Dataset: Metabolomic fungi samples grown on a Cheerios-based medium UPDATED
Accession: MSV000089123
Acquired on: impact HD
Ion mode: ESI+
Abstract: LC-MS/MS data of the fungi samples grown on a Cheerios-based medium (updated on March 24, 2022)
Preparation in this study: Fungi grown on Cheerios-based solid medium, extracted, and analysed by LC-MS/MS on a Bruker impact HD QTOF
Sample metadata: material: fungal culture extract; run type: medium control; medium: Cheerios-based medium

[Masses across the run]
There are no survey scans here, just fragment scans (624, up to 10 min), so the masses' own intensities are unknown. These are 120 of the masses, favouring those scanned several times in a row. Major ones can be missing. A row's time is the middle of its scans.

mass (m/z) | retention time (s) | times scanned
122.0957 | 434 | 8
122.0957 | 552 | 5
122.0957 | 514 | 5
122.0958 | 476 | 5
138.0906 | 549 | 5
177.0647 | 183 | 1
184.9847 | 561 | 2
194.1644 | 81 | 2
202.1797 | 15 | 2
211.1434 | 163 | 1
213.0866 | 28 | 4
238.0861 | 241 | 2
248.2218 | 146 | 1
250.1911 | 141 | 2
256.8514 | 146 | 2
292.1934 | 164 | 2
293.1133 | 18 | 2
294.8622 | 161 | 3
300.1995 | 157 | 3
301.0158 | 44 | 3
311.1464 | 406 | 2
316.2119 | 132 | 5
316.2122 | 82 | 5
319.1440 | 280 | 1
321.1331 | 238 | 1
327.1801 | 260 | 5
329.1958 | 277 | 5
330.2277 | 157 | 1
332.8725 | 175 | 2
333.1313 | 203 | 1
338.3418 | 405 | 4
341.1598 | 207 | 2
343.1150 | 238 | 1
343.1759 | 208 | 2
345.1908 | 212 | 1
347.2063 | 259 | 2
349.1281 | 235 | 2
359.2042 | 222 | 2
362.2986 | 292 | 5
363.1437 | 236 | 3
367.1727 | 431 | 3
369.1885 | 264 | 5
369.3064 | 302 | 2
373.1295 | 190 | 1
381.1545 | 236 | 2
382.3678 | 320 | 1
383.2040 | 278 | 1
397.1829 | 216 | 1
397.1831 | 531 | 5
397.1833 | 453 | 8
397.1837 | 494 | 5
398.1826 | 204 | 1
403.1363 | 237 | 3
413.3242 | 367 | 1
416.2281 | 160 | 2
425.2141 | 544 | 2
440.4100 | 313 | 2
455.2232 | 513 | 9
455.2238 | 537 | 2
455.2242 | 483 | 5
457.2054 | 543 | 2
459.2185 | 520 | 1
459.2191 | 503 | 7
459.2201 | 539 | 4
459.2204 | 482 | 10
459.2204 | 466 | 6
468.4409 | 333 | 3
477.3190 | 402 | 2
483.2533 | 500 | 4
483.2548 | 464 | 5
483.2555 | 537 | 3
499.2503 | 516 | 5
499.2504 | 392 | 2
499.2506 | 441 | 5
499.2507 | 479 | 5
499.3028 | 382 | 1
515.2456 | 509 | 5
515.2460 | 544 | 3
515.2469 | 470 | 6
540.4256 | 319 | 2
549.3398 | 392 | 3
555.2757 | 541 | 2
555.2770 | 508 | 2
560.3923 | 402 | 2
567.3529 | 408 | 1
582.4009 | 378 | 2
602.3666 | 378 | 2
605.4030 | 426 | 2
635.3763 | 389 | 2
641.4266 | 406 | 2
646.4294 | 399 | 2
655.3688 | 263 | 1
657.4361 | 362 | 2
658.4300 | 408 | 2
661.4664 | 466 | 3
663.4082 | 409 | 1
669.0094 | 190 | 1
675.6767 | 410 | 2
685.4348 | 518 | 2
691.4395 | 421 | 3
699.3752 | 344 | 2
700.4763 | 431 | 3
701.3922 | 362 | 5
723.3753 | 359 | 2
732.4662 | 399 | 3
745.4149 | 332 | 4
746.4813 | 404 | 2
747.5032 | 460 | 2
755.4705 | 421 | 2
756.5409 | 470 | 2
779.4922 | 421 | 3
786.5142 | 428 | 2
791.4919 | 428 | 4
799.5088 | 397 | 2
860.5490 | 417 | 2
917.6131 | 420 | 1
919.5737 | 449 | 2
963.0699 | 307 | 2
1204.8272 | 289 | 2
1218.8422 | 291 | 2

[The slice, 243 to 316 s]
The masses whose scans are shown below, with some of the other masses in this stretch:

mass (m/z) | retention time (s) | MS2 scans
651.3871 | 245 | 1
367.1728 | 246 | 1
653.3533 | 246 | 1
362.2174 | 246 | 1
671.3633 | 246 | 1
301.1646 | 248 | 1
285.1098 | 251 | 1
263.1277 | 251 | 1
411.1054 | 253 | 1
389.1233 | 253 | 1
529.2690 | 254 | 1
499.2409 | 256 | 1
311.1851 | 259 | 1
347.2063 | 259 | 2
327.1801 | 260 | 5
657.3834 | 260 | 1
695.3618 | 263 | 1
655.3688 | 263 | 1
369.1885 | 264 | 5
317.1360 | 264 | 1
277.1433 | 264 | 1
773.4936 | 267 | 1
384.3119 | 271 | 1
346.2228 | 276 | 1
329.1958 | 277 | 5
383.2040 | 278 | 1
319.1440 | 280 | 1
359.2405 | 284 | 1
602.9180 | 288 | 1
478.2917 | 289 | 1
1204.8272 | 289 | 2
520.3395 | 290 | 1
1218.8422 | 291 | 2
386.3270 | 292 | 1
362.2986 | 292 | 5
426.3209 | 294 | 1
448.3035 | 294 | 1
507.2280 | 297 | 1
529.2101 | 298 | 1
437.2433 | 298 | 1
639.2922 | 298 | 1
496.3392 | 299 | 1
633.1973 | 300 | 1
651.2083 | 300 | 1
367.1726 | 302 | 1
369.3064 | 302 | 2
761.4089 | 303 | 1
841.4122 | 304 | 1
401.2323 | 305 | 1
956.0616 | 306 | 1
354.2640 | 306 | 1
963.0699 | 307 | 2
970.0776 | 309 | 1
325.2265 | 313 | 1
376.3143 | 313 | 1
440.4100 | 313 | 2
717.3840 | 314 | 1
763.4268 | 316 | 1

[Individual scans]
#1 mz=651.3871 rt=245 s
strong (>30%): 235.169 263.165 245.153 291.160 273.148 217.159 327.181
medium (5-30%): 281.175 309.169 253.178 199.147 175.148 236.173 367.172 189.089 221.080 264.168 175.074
Tentative composition C35H51N6O6+. A better scan would help confirm this.
Fragment ions: m/z 175.074 C11H11O2+ | m/z 175.148 C13H19+ | m/z 199.147 C15H19+ | m/z 217.159 C15H21O+ | m/z 221.080 C12H13O4+ | m/z 235.169 C15H23O2+ | m/z 245.153 C16H21O2+ | m/z 253.178 C15H25O3+ | m/z 263.165 C16H23O3+ | m/z 273.148 C17H21O3+ | m/z 291.160 C18H19N4+ | m/z 327.181 C18H23N4O2+

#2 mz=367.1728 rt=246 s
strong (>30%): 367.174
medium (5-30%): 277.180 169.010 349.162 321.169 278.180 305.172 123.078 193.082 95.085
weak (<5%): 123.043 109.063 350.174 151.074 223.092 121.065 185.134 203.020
Mass differences fit H2O to 349.162. Small ions: 95.085 C7H11+.

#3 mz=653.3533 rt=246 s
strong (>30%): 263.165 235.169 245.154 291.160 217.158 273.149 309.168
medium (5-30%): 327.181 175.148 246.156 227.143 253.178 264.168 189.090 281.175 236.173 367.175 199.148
The ion is C34H53O12+.
Fragment ions: m/z 175.148 C13H19+ | m/z 189.090 C12H13O2+ | m/z 199.148 C15H19+ | m/z 217.158 C15H21O+ | m/z 227.143 C16H19O+ | m/z 235.169 C15H23O2+ | m/z 245.154 C16H21O2+ | m/z 253.178 C15H25O3+ | m/z 281.175 C16H25O4+ | m/z 291.160 C17H23O4+ | m/z 309.168 C17H25O5+ | m/z 367.175 C19H27O7+

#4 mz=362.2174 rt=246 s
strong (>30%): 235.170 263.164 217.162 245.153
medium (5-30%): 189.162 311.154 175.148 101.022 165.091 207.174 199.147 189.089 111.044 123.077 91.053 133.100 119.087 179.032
Tentative composition C17H32NO7+. This ion alone may not settle the call.
Fragment ions: m/z 91.053 C7H7+ | m/z 101.022 C4H5O3+ | m/z 111.044 C6H7O2+ | m/z 133.100 C10H13+ | m/z 165.091 C10H13O2+ | m/z 175.148 C13H19+ | m/z 189.089 C12H13O2+ | m/z 189.162 C14H21+ | m/z 199.147 C15H19+ | m/z 207.174 C14H23O+ (loss of C3H9NO6) | m/z 245.153 C16H21O2+ | m/z 263.164 C16H23O3+

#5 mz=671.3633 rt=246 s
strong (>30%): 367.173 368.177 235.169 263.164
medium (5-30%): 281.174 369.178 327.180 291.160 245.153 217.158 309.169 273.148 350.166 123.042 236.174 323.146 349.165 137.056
The ion is C34H55O13+. This ion alone may not settle the call.
Fragment ions: m/z 217.158 C15H21O+ | m/z 235.169 C15H23O2+ | m/z 245.153 C16H21O2+ | m/z 263.164 C16H23O3+ | m/z 273.148 C17H21O3+ | m/z 281.174 C16H25O4+ | m/z 309.169 C17H25O5+ | m/z 323.146 C17H23O6+ | m/z 327.180 C17H27O6+ | m/z 349.165 C19H25O6+ | m/z 367.173 C19H27O7+ | m/z 368.177 C26H24O2+•

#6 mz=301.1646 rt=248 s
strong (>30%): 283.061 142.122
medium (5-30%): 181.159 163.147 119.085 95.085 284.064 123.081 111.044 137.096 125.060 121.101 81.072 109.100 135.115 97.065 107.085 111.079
Mass differences fit C6H12O6 to 121.101. Small ions: 163.147 C12H19+, 137.096 C9H13O+, 125.060 C7H9O2+, 121.101 C9H13+, 119.085 C9H11+, 111.044 C6H7O2+, 109.100 C8H13+, 107.085 C8H11+, 97.065 C6H9O+, 95.085 C7H11+.

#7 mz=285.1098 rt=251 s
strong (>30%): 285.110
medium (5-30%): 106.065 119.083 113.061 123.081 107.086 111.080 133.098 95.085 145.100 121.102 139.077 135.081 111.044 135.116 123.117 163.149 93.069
Tentative composition C15H18NaO4+.
Fragment ions: m/z 93.069 C7H9+ (loss of C8H9NaO4) | m/z 95.085 C7H11+ (loss of C8H7NaO4) | m/z 107.086 C8H11+ (loss of C7H7NaO4) | m/z 111.044 C6H7O2+ (loss of C9H11NaO2) | m/z 111.080 C7H11O+ (loss of C8H7NaO3) | m/z 121.102 C9H13+ (loss of C6H5NaO4) | m/z 123.081 C8H11O+ (loss of C7H7NaO3) | m/z 135.116 C10H15+ (loss of C5H3NaO4) | m/z 145.100 C11H13+ (loss of C4H5NaO4) | m/z 285.110 C15H18NaO4+ (precursor)

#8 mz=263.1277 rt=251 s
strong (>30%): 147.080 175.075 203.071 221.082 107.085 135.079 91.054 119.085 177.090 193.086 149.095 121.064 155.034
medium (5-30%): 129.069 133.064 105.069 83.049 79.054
The ion is C15H19O4+.
Fragment ions: m/z 79.054 C6H7+ (loss of C9H12O4) | m/z 83.049 C5H7O+ (loss of C10H12O3) | m/z 91.054 C7H7+ (loss of C8H12O4) | m/z 105.069 C8H9+ (loss of C7H10O4) | m/z 107.085 C8H11+ (loss of C7H8O4) | m/z 119.085 C9H11+ (loss of C6H8O4) | m/z 121.064 C8H9O+ (loss of C7H10O3) | m/z 129.069 C10H9+ (loss of C5H10O4) | m/z 133.064 C9H9O+ (loss of C6H10O3) | m/z 135.079 C9H11O+ (loss of C6H8O3) | m/z 147.080 C10H11O+ (loss of C5H8O3) | m/z 149.095 C10H13O+ (loss of C5H6O3) | m/z 155.034 C7H7O4+ (loss of C8H12) | m/z 175.075 C11H11O2+ (loss of C4H8O2) | m/z 177.090 C11H13O2+ (loss of C4H6O2) | m/z 193.086 C11H13O3+ (loss of C4H6O) | m/z 203.071 C12H11O3+ (loss of C3H8O)

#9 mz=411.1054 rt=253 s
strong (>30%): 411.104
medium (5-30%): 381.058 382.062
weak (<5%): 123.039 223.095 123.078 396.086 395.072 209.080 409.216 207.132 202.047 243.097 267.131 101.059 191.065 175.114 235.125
Ion C20H20NaO8+, likely [M+Na]+ of C20H20O8; structure open. Class: Flavonoids.
Ranked candidates for C20H20O8 [M+Na]+: 3-O-methylfunicone, CC=Cc1occ(C(=O)c2c(OC)cc(OC)cc2C(=O)OC)c(=O)c1OC (0.45) | none of these (0.55)
Fragment ions: m/z 101.059 C5H9O2+ | m/z 123.078 C6H12NaO+ | m/z 223.095 C12H15O4+ (loss of C8H5NaO4) | m/z 243.097 C13H16NaO3+ (loss of C7H4O5) | m/z 381.058 C18H14NaO8+ (loss of C2H6) | m/z 395.072 C19H16NaO8+ (loss of CH4) | m/z 411.104 C20H20NaO8+ (precursor)

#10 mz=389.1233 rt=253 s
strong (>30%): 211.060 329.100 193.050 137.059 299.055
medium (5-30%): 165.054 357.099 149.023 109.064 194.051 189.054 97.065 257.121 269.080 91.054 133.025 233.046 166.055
Elutes with scan 9, and together they fit one molecule, C20H20O8, as [M+Na]+ there and [M+H]+ here. C20H20O8, [M+H]+: 3-O-methylfunicone or an isomer (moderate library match). CC=Cc1occ(C(=O)c2c(OC)cc(OC)cc2C(=O)OC)c(=O)c1OC. Compound class: Organic oxygen compounds / Organooxygen compounds.
Fragment ions: m/z 91.054 C7H7+ | m/z 97.065 C6H9O+ | m/z 109.064 C7H9O+ | m/z 165.054 C9H9O3+ | m/z 193.050 C10H9O4+ (loss of C10H12O4) | m/z 211.060 C10H11O5+ (loss of C10H10O3) | m/z 269.080 C16H13O4+ (loss of C4H8O4) | m/z 299.055 C16H11O6+ (loss of C4H10O2) | m/z 329.100 C18H17O6+ (loss of C2H4O2)

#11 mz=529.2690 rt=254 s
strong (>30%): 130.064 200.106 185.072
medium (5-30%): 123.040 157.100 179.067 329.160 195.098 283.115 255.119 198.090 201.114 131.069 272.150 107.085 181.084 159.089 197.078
Small ions: 157.100 C12H13+, 130.064 C9H8N+, 107.085 C8H11+. Often a marker: 130.064 (indole methylene); isomers are possible.

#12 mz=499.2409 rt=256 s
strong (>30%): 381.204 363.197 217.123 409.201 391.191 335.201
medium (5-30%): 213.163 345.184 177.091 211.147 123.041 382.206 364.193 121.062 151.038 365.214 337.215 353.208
Unknown.

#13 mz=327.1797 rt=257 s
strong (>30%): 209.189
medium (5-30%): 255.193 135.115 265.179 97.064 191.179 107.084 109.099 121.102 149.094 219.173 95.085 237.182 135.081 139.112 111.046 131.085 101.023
Tentative composition C17H27O6+.
Fragment ions: m/z 95.085 C7H11+ | m/z 97.064 C6H9O+ | m/z 101.023 C4H5O3+ | m/z 107.084 C8H11+ | m/z 121.102 C9H13+ | m/z 131.085 C10H11+ (loss of C7H16O6) | m/z 139.112 C9H15O+ (loss of C8H12O5) | m/z 191.179 C14H23+ (loss of C3H4O6) | m/z 209.189 C14H25O+ (loss of C3H2O5) | m/z 219.173 C15H23O+ (loss of C2H4O5) | m/z 255.193 C15H27O3+ (loss of C2O3) | m/z 265.179 C16H25O3+ (loss of CH2O3)

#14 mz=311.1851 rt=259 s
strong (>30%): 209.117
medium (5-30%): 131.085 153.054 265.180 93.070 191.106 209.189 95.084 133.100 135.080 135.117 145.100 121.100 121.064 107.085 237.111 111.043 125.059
The ion is C17H27O5+.
Fragment ions: m/z 93.070 C7H9+ | m/z 95.084 C7H11+ | m/z 107.085 C8H11+ | m/z 121.064 C8H9O+ (loss of C9H18O4) | m/z 125.059 C7H9O2+ (loss of C10H18O3) | m/z 131.085 C10H11+ (loss of C7H16O5) | m/z 133.100 C10H13+ (loss of C7H14O5) | m/z 135.080 C9H11O+ (loss of C8H16O4) | m/z 135.117 C10H15+ (loss of C7H12O5) | m/z 145.100 C11H13+ (loss of C6H14O5) | m/z 153.054 C8H9O3+ (loss of C9H18O2) | m/z 191.106 C12H15O2+ (loss of C5H12O3) | m/z 209.117 C12H17O3+ (loss of C5H10O2) | m/z 209.189 C14H25O+ (loss of C3H2O4) | m/z 237.111 C13H17O4+ (loss of C4H10O) | m/z 265.180 C16H25O3+ (loss of CH2O2)

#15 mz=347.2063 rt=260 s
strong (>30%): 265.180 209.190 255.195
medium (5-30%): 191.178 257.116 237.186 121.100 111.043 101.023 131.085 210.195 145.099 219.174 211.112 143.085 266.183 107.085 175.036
Tentatively 3-Hydroxytetradecane-1,3,4-tricarboxylate, CCCCCCCCCCC(C(=O)O)C(O)(CCC(=O)O)C(=O)O or a related isomer (C17H30O7, [M+H]+).
Fragment ions: m/z 101.023 C4H5O3+ | m/z 107.085 C8H11+ | m/z 111.043 C6H7O2+ | m/z 121.100 C9H13+ | m/z 131.085 C10H11+ | m/z 143.085 C11H11+ | m/z 191.178 C14H23+ (loss of C3H8O7) | m/z 209.190 C14H25O+ (loss of C3H6O6) | m/z 219.174 C15H23O+ | m/z 255.195 C15H27O3+ (loss of C2H4O4) | m/z 265.180 C16H25O3+

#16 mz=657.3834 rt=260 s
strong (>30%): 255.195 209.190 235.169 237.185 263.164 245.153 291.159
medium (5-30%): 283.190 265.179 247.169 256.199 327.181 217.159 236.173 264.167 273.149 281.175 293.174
The ion is C34H57O12+.
Fragment ions: m/z 209.190 C14H25O+ | m/z 217.159 C15H21O+ | m/z 235.169 C15H23O2+ | m/z 237.185 C15H25O2+ | m/z 245.153 C16H21O2+ | m/z 247.169 C16H23O2+ | m/z 255.195 C15H27O3+ | m/z 263.164 C16H23O3+ | m/z 265.179 C16H25O3+ | m/z 273.149 C17H21O3+ | m/z 281.175 C16H25O4+ | m/z 283.190 C16H27O4+ | m/z 291.159 C17H23O4+ | m/z 293.174 C17H25O4+ | m/z 327.181 C17H27O6+

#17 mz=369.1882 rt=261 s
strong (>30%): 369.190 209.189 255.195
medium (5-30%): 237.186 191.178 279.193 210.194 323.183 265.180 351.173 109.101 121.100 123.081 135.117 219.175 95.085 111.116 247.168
Appears at about the same time as scan 15, and together they fit one molecule, C17H30O7, as [M+H]+ there and [M+Na]+ here. Without that clue: Mass differences fit CH2O2 to 323.183. Small ions: 135.117 C10H15+, 123.081 C8H11O+, 121.100 C9H13+, 111.116 C8H15+, 109.101 C8H13+, 95.085 C7H11+.

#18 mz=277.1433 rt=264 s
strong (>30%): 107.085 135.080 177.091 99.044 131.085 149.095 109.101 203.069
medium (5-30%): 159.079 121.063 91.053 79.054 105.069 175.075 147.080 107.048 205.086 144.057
The ion is C16H21O4+.
Fragment ions: m/z 79.054 C6H7+ (loss of C10H14O4) | m/z 91.053 C7H7+ (loss of C9H14O4) | m/z 99.044 C5H7O2+ (loss of C11H14O2) | m/z 105.069 C8H9+ (loss of C8H12O4) | m/z 107.048 C7H7O+ (loss of C9H14O3) | m/z 107.085 C8H11+ (loss of C8H10O4) | m/z 109.101 C8H13+ (loss of C8H8O4) | m/z 121.063 C8H9O+ (loss of C8H12O3) | m/z 131.085 C10H11+ (loss of C6H10O4) | m/z 135.080 C9H11O+ (loss of C7H10O3) | m/z 144.057 C10H8O+• | m/z 147.080 C10H11O+ (loss of C6H10O3) | m/z 149.095 C10H13O+ (loss of C6H8O3) | m/z 159.079 C11H11O+ (loss of C5H10O3) | m/z 175.075 C11H11O2+ (loss of C5H10O2) | m/z 177.091 C11H13O2+ (loss of C5H8O2) | m/z 203.069 C12H11O3+ (loss of C4H10O) | m/z 205.086 C12H13O3+ (loss of C4H8O)

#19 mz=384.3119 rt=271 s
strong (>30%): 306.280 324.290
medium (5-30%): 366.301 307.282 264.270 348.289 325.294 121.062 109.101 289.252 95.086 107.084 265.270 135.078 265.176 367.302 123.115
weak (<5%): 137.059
The ion is C22H42NO4+.
Fragment ions: m/z 107.084 C8H11+ | m/z 109.101 C8H13+ | m/z 289.252 C20H33O+ | m/z 306.280 C20H36NO+ (loss of C2H6O3) | m/z 324.290 C20H38NO2+ (loss of C2H4O2) | m/z 348.289 C22H38NO2+ (loss of 2 H2O) | m/z 366.301 C22H40NO3+ (loss of H2O)

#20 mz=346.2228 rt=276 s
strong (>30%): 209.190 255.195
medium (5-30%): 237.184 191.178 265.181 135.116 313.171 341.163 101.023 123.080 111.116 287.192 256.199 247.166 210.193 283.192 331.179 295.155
[M+NH4]+ of C17H28O6; probably CCCCCCCCCCC(C(=O)O)C1(C(=O)O)CCC(=O)O1 or a near isomer.
Ranked candidates for C17H28O6 [M+NH4]+: CCCCCCCCCCC(C(=O)O)C1(C(=O)O)CCC(=O)O1 (0.43) | none of these (0.57)
Fragment ions: m/z 101.023 C4H5O3+ | m/z 111.116 C8H15+ | m/z 123.080 C8H11O+ | m/z 135.116 C10H15+ | m/z 191.178 C14H23+ (loss of C3H9NO6) | m/z 209.190 C14H25O+ (loss of C3H7NO5) | m/z 237.184 C15H25O2+ (loss of C2H7NO4) | m/z 255.195 C15H27O3+ (loss of C2H5NO3)

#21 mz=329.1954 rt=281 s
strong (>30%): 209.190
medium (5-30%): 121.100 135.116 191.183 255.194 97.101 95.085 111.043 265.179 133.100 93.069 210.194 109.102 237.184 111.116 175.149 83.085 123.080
Comes out with scan 20, and together they fit one molecule, C17H28O6, as [M+NH4]+ there and [M+H]+ here. [M+H]+ of C17H28O6; probably CCCCCCCCCCC(C(=O)O)C1(C(=O)O)CCC(=O)O1 or a near isomer.
Fragment ions: m/z 83.085 C6H11+ | m/z 93.069 C7H9+ | m/z 95.085 C7H11+ | m/z 97.101 C7H13+ | m/z 111.043 C6H7O2+ | m/z 111.116 C8H15+ | m/z 121.100 C9H13+ | m/z 123.080 C8H11O+ | m/z 133.100 C10H13+ (loss of C7H16O6) | m/z 135.116 C10H15+ (loss of C7H14O6) | m/z 209.190 C14H25O+ (loss of C3H4O5) | m/z 237.184 C15H25O2+ (loss of C2H4O4) | m/z 255.194 C15H27O3+ (loss of C2H2O3) | m/z 265.179 C16H25O3+ (loss of CH2O2 + H2O)

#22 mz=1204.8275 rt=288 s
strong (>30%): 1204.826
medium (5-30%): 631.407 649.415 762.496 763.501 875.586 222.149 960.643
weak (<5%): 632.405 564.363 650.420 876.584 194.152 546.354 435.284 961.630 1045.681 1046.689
The ion is C61H110N11O13+. Class: Peptidomimetics.
Fragment ions: m/z 222.149 C13H20NO2+ | m/z 1204.826 C61H110N11O13+ (precursor)

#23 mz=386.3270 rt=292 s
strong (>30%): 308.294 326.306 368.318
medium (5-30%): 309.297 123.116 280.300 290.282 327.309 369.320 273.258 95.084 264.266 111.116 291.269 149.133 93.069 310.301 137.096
The ion is C22H44NO4+.
Fragment ions: m/z 93.069 C7H9+ | m/z 111.116 C8H15+ | m/z 123.116 C9H15+ | m/z 137.096 C9H13O+ | m/z 149.133 C11H17+ | m/z 280.300 C19H38N+ (loss of C3H6O4) | m/z 290.282 C20H36N+ | m/z 308.294 C20H38NO+ (loss of C2H6O3) | m/z 326.306 C20H40NO2+ (loss of C2H4O2)

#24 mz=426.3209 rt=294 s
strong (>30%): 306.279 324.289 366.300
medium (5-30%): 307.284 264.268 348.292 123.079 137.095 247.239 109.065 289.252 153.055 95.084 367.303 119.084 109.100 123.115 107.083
Ion C24H44NO5+, likely [M+H]+ of C24H43NO5; structure open. Class: Carboxylic acids and derivatives.
Ranked candidates for C24H43NO5 [M+H]+: N,O,O-Triacetylsphingosine, CCCCCCCCCCCCCC=CC(OC(C)=O)C(COC(C)=O)NC(C)=O (0.44) | (3-acetyl-4-amino-5-hydroxy-2-oxoicos-6-en-3-yl) acetate, CCCCCCCCCCCCCC=CC(O)C(N)C(OC(C)=O)(C(C)=O)C(C)=O (0.04) | none of these (0.52)
Fragment ions: m/z 95.084 C7H11+ | m/z 109.065 C7H9O+ | m/z 109.100 C8H13+ | m/z 137.095 C9H13O+ | m/z 153.055 C8H9O3+ | m/z 264.268 C18H34N+ (loss of C6H10O5) | m/z 289.252 C20H33O+ (loss of C4H11NO4) | m/z 306.279 C20H36NO+ (loss of C4H8O4) | m/z 324.289 C20H38NO2+ (loss of C4H6O3) | m/z 366.300 C22H40NO3+ (loss of C2H4O2)

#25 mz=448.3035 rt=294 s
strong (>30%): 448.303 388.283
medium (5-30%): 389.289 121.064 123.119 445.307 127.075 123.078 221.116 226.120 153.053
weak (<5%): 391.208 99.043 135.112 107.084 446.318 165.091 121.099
Elutes with scan 24, and together they fit one molecule, C24H43NO5, as [M+H]+ there and [M+Na]+ here. So this ion is probably C24H43NNaO5+.
Ranked candidates for C24H43NO5 [M+Na]+: N,O,O-Triacetylsphingosine, CCCCCCCCCCCCCC=CC(OC(C)=O)C(COC(C)=O)NC(C)=O (0.29) | none of these (0.71)
Fragment ions: m/z 121.064 C8H9O+ | m/z 123.078 C6H12NaO+ | m/z 127.075 C7H11O2+ | m/z 153.053 C6H10NaO3+ | m/z 165.091 C10H13O2+ | m/z 221.116 C13H17O3+ | m/z 448.303 C24H43NNaO5+ (precursor)

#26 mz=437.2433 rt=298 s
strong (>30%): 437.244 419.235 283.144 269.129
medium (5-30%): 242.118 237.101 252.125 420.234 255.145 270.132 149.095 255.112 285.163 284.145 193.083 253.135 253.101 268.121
No annotation.

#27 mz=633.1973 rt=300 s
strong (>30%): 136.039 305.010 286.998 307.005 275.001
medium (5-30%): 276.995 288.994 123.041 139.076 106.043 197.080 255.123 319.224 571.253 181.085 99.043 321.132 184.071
Not annotated.

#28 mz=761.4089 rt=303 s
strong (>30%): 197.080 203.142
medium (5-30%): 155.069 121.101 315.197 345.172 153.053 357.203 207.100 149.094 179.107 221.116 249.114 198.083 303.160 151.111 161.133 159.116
Small ions: 161.133 C12H17+, 159.116 C12H15+, 151.111 C10H15O+, 121.101 C9H13+.

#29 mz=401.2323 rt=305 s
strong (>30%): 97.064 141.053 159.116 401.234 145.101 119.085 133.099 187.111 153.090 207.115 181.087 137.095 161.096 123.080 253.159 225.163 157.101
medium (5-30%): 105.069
Ion C24H33O5+, likely [M+H]+ of C24H32O5; structure open.
Ranked candidates for C24H32O5 [M+H]+: Deoxyverrucosidin, COc1c(C)c(C(C)=CC(C)=CC(C)=CC2(C)OC(C)C3(C)OC23)oc(=O)c1C (0.40) | none of these (0.60)
Fragment ions: m/z 97.064 C6H9O+ | m/z 105.069 C8H9+ | m/z 119.085 C9H11+ | m/z 123.080 C8H11O+ | m/z 137.095 C9H13O+ | m/z 141.053 C7H9O3+ | m/z 145.101 C11H13+ | m/z 153.090 C9H13O2+ | m/z 157.101 C12H13+ | m/z 159.116 C12H15+ | m/z 161.096 C11H13O+ | m/z 187.111 C13H15O+ | m/z 225.163 C17H21+ (loss of C7H12O5) | m/z 401.234 C24H33O5+ (precursor)

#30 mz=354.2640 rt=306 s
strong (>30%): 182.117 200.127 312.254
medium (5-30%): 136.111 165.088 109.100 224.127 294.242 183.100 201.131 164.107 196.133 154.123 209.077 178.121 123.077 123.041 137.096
The ion is C20H36NO4+.
Fragment ions: m/z 109.100 C8H13+ | m/z 136.111 C9H14N+ | m/z 137.096 C9H13O+ | m/z 154.123 C9H16NO+ | m/z 164.107 C10H14NO+ (loss of C10H22O3) | m/z 178.121 C11H16NO+ (loss of C9H20O3) | m/z 182.117 C10H16NO2+ (loss of C10H20O2) | m/z 183.100 C10H15O3+ (loss of C10H21NO) | m/z 196.133 C11H18NO2+ (loss of C9H18O2) | m/z 200.127 C10H18NO3+ (loss of C10H18O) | m/z 224.127 C12H18NO3+ (loss of C8H18O) | m/z 294.242 C18H32NO2+ (loss of C2H4O2) | m/z 312.254 C18H34NO3+ (loss of C2H2O)

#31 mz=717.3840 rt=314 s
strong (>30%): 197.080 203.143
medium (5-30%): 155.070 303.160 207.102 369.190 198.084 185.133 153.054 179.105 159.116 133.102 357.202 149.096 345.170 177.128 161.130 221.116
Small ions: 159.116 C12H15+, 155.070 C8H11O3+, 149.096 C10H13O+.

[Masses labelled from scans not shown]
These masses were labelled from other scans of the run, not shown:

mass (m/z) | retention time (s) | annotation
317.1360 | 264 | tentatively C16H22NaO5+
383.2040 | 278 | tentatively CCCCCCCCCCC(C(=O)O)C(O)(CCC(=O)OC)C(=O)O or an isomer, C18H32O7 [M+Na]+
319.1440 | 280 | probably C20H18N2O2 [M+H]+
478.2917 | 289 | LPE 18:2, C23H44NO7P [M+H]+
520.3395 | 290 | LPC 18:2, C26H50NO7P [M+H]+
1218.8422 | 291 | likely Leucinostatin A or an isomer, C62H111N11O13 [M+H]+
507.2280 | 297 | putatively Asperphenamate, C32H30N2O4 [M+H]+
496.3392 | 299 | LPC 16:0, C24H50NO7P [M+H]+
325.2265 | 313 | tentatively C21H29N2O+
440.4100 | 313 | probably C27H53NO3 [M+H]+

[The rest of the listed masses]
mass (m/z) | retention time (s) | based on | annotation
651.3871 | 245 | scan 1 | tentatively C35H51N6O6+
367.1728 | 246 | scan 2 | unknown
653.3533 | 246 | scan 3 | C34H53O12+
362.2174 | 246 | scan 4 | tentatively C17H32NO7+
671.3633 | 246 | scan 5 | probably C34H55O13+
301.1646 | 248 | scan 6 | unknown
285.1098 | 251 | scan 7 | tentatively C15H18NaO4+
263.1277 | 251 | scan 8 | C15H19O4+
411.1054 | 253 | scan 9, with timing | probably [M+Na]+ of the molecule that gives 389.1233 (tentatively 3-O-methylfunicone or an isomer)
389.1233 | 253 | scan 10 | tentatively 3-O-methylfunicone or an isomer, C20H20O8 [M+H]+
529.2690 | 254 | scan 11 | unknown
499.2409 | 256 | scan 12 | unknown
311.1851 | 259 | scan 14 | C17H27O5+
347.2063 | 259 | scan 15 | tentatively 3-Hydroxytetradecane-1,3,4-tricarboxylate or an isomer, C17H30O7 [M+H]+
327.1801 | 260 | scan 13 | tentatively C17H27O6+
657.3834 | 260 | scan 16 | C34H57O12+
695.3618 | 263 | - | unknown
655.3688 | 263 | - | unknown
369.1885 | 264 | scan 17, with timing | probably [M+Na]+ of the molecule that gives 347.2063 (tentatively 3-Hydroxytetradecane-1,3,4-tricarboxylate or an isomer)
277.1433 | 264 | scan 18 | C16H21O4+
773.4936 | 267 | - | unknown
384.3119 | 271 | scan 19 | C22H42NO4+
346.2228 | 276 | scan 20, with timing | probably [M+NH4]+ of the molecule that gives 329.1958 (likely CCCCCCCCCCC(C(=O)O)C1(C(=O)O)CCC(=O)O1 or an isomer)
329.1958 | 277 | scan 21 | likely CCCCCCCCCCC(C(=O)O)C1(C(=O)O)CCC(=O)O1 or an isomer, C17H28O6 [M+H]+
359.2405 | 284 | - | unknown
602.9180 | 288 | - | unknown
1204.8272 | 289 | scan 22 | C61H110N11O13+
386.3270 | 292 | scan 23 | C22H44NO4+
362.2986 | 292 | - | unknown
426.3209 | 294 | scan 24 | probably C24H43NO5 [M+H]+
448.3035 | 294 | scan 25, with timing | probably [M+Na]+ of the molecule that gives 426.3209 (C24H43NO5)
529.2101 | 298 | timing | probably [M+Na]+ of the molecule that gives 507.2280 (putatively Asperphenamate)
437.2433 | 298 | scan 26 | unknown
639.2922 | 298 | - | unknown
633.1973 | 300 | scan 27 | unknown
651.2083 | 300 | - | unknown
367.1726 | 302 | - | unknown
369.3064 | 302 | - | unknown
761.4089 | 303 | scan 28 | unknown
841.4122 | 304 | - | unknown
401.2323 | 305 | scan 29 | probably C24H32O5 [M+H]+
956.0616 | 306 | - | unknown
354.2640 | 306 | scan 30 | C20H36NO4+
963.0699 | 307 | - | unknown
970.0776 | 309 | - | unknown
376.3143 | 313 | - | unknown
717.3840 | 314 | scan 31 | unknown
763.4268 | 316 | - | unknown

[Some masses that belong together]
- At 253 s, 2 masses probably come from one molecule, tentatively 3-O-methylfunicone or an isomer (C20H20O8): 389.1233 [M+H]+ and 411.1054 [M+Na]+.
- At 259 s, 2 masses probably come from one molecule, tentatively 3-Hydroxytetradecane-1,3,4-tricarboxylate or an isomer (C17H30O7): 347.2063 [M+H]+ and 369.1885 [M+Na]+.
- At 277 s, 2 masses probably come from one molecule, likely CCCCCCCCCCC(C(=O)O)C1(C(=O)O)CCC(=O)O1 or an isomer (C17H28O6): 329.1958 [M+H]+ and 346.2228 [M+NH4]+.
- At 294 s, 2 masses probably come from one molecule, C24H43NO5: 426.3209 [M+H]+ and 448.3035 [M+Na]+.
- At 297 s, 2 masses probably come from one molecule, putatively Asperphenamate (C32H30N2O4): 507.2280 [M+H]+ and 529.2101 [M+Na]+.